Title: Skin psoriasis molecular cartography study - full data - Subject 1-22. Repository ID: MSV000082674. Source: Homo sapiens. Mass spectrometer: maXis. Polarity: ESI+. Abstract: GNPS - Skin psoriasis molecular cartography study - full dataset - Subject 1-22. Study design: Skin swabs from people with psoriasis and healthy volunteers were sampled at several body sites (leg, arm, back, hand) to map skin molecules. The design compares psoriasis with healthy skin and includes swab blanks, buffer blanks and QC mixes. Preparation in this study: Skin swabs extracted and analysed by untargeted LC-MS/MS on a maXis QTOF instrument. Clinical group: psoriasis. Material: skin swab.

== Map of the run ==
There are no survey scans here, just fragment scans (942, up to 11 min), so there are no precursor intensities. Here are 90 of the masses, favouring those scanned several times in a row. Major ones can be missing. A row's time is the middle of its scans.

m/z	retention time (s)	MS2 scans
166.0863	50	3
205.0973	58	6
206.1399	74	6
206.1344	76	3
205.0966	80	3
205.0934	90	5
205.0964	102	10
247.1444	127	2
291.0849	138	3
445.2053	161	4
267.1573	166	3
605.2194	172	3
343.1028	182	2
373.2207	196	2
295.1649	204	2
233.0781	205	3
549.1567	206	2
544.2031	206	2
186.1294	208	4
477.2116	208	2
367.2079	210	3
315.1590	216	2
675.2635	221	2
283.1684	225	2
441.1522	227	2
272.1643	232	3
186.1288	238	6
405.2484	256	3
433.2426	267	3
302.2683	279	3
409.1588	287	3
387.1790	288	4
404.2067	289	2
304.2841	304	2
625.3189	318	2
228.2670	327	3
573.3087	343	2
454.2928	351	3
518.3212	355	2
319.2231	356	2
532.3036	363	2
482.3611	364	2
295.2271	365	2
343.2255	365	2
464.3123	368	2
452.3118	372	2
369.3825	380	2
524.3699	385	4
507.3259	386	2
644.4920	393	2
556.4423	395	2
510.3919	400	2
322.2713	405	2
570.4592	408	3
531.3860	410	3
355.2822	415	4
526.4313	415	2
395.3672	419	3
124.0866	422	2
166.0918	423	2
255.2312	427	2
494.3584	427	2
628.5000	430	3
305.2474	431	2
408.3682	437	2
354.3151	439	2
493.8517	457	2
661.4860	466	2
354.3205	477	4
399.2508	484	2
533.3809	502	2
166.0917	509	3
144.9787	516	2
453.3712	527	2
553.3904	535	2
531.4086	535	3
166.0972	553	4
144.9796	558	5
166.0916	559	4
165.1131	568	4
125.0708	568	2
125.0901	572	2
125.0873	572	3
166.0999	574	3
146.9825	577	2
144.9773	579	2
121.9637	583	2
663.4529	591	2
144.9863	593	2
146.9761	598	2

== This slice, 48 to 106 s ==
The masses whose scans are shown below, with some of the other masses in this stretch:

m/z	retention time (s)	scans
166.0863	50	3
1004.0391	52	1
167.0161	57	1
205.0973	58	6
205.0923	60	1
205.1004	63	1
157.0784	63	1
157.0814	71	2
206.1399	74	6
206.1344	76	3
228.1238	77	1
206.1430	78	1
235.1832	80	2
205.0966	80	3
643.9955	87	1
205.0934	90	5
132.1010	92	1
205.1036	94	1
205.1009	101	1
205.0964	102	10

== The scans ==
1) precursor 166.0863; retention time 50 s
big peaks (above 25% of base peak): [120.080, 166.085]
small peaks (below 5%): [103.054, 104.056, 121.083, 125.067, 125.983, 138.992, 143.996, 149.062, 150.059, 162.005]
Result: Best structure, with high confidence: Phenylalanine, NC(Cc1ccccc1)C(=O)O (C9H11NO2, [M+H]+). Class: Carboxylic acids and derivatives. This scan alone may not settle the call.
Assigned peaks:
  166.085 C9H12NO2+ (precursor)
  120.080 C8H10N+ phenylalanine immonium
Ranked candidates for C9H11NO2 [M+H]+:
  Phenylalanine, NC(Cc1ccccc1)C(=O)O, p=91%
  none of these, p=9%

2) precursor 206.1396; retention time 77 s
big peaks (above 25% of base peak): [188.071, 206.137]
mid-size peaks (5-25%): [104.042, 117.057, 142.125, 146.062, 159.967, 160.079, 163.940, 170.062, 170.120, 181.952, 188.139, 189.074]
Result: Composition C9H20NO4+; not identified further. This scan alone may not settle the call. Some main peaks are unassigned, so the spectrum may be mixed.

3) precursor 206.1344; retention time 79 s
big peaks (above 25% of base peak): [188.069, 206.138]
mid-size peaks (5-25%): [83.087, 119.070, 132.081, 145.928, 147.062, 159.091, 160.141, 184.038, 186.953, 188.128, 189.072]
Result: Precursor loses C3H9N to 147.062. No formula scored well. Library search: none.

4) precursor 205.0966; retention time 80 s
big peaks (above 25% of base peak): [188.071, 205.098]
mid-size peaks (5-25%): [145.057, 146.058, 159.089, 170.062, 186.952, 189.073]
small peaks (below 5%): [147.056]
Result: [M+H]+ of C11H12N2O2; a weak lead is Tryptophan, NC(Cc1c[nH]c2ccccc12)C(=O)O or something close to it. This scan alone may not settle the call.
Assigned peaks:
  205.098 C11H13N2O2+ (precursor)
  188.071 C11H10NO2+ (loss of NH3)
  147.056 C8H7N2O+ (loss of C3H6O)
Ranked candidates for C11H12N2O2 [M+H]+:
  Tryptophan, NC(Cc1c[nH]c2ccccc12)C(=O)O, p=41%
  2-(1H-indol-3-ylmethylamino)acetic acid, O=C(O)CNCc1c[nH]c2ccccc12, p=9%
  none of these, p=50%

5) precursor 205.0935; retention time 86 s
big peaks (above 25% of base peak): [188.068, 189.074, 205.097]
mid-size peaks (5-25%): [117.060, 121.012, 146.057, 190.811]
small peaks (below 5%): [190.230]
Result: Candidate ion formulas, none certain: C9H12F3N2+ 0.48; C9H14N2NaO2+ 0.11. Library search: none.

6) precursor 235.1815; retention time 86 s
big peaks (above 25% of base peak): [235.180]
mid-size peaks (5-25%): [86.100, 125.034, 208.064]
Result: Ion formula probably C14H23N2O+.

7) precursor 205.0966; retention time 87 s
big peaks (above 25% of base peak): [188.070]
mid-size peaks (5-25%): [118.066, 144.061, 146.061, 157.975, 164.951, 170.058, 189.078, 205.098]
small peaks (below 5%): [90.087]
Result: Likely Tryptophan, NC(Cc1c[nH]c2ccccc12)C(=O)O (C11H12N2O2, [M+H]+). This scan alone may not settle the call.
Assigned peaks:
  205.098 C11H13N2O2+ (precursor)
  189.078 C11H11NO2+•
  188.070 C11H10NO2+ (loss of NH3)
  118.066 C8H8N+ from *c1c[nH]c2ccccc12
Ranked candidates for C11H12N2O2 [M+H]+:
  Tryptophan, NC(Cc1c[nH]c2ccccc12)C(=O)O, p=72%
  none of these, p=28%

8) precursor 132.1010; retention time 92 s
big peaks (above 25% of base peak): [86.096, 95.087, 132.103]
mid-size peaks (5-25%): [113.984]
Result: Likely formula C6H13NO2 ([M+H]+, ion C6H14NO2+).

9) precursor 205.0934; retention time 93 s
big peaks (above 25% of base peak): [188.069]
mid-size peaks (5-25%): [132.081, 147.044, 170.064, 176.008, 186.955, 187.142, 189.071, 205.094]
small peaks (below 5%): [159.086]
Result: By mass alone: 132.081 C9H10N+. Candidate ion formulas, none certain: C9H12F3N2+ 0.45. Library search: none.

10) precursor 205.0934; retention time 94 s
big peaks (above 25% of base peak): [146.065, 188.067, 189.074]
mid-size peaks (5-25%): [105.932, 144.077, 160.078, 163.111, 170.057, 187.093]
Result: Precursor loses NH3 to 188.067, H2O + NH3 to 170.057. No formula scored well. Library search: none.

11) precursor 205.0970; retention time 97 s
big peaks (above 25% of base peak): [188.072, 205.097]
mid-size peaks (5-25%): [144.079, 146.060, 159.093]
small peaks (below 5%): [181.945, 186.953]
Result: Composition C11H13N2O2+; not identified further. This scan alone may not settle the call.

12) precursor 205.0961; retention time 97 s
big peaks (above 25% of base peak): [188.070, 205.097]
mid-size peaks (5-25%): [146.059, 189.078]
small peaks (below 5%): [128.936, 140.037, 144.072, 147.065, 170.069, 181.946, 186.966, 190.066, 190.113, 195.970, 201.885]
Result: Likely Tryptophan, NC(Cc1c[nH]c2ccccc12)C(=O)O (C11H12N2O2, [M+H]+). Class: Indoles and derivatives.
Assigned peaks:
  205.097 C11H13N2O2+ (precursor)
  189.078 C11H11NO2+•
  188.070 C11H10NO2+ (loss of NH3)
  146.059 C9H8NO+ (loss of C2H5NO)
Ranked candidates for C11H12N2O2 [M+H]+:
  Tryptophan, NC(Cc1c[nH]c2ccccc12)C(=O)O, p=80%
  none of these, p=20%

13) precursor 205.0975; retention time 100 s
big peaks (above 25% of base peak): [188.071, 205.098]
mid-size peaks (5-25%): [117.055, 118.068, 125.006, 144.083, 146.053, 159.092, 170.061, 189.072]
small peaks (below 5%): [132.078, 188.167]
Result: Likely Tryptophan, NC(Cc1c[nH]c2ccccc12)C(=O)O (C11H12N2O2, [M+H]+). Class: Indoles and derivatives. This scan alone may not settle the call.
Assigned peaks:
  205.098 C11H13N2O2+ (precursor)
  188.071 C11H10NO2+ (loss of NH3)
  170.061 C11H8NO+ (loss of H2O + NH3)
  159.092 C10H11N2+ tryptophan immonium
Ranked candidates for C11H12N2O2 [M+H]+:
  Tryptophan, NC(Cc1c[nH]c2ccccc12)C(=O)O, p=86%
  none of these, p=14%

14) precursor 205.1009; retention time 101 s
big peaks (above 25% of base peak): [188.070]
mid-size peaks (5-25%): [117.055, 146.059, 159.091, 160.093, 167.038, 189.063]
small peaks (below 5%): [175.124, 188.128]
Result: No formula scored well. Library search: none.

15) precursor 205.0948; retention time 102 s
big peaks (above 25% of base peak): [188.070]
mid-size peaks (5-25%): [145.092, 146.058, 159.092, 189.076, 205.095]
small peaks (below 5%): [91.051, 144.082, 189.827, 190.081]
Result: Ion formula probably C9H14N2NaO2+. Another ion of the same compound would help confirm this.

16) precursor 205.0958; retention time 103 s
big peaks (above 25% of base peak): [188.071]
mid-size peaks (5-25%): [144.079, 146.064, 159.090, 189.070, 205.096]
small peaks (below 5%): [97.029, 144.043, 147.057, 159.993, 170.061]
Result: Likely Tryptophan, NC(Cc1c[nH]c2ccccc12)C(=O)O (C11H12N2O2, [M+H]+). Class: Indoles and derivatives.
Assigned peaks:
  205.096 C11H13N2O2+ (precursor)
  188.071 C11H10NO2+ (loss of NH3)
  159.090 C10H11N2+ tryptophan immonium
  144.079 C10H10N+ (loss of CH3NO2)
Ranked candidates for C11H12N2O2 [M+H]+:
  Tryptophan, NC(Cc1c[nH]c2ccccc12)C(=O)O, p=82%
  none of these, p=18%

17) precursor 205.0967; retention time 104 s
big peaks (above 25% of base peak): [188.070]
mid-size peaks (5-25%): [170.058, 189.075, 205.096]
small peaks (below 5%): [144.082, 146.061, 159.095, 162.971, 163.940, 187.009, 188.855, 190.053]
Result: Likely Tryptophan, NC(Cc1c[nH]c2ccccc12)C(=O)O (C11H12N2O2, [M+H]+). Class: Indoles and derivatives. This scan alone may not settle the call.
Assigned peaks:
  205.096 C11H13N2O2+ (precursor)
  188.070 C11H10NO2+ (loss of NH3)
Ranked candidates for C11H12N2O2 [M+H]+:
  Tryptophan, NC(Cc1c[nH]c2ccccc12)C(=O)O, p=79%
  none of these, p=21%

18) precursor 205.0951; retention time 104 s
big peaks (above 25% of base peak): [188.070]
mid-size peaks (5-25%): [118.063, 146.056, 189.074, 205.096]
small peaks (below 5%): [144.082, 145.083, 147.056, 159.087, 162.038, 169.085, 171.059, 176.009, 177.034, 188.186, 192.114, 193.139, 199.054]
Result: Ion formula probably C9H14N2NaO2+. Another ion of the same compound would help confirm this.

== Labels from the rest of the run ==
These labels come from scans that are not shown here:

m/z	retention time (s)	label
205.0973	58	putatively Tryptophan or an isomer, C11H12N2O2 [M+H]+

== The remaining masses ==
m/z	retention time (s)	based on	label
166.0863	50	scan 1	likely Phenylalanine, C9H11NO2 [M+H]+
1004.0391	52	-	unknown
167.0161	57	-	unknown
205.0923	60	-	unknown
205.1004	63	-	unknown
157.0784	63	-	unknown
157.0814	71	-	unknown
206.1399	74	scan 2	probably C9H20NO4+ (the spectrum may be mixed)
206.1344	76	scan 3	unknown
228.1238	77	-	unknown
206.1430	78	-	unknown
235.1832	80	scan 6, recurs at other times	tentatively C14H23N2O+ (perhaps background, or a peak's tail)
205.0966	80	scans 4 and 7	likely Tryptophan, C11H12N2O2 [M+H]+
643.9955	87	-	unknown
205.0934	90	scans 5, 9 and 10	unknown
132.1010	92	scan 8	probably C6H13NO2 [M+H]+
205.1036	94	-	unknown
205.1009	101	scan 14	unknown
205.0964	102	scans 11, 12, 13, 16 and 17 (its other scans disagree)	likely Tryptophan, C11H12N2O2 [M+H]+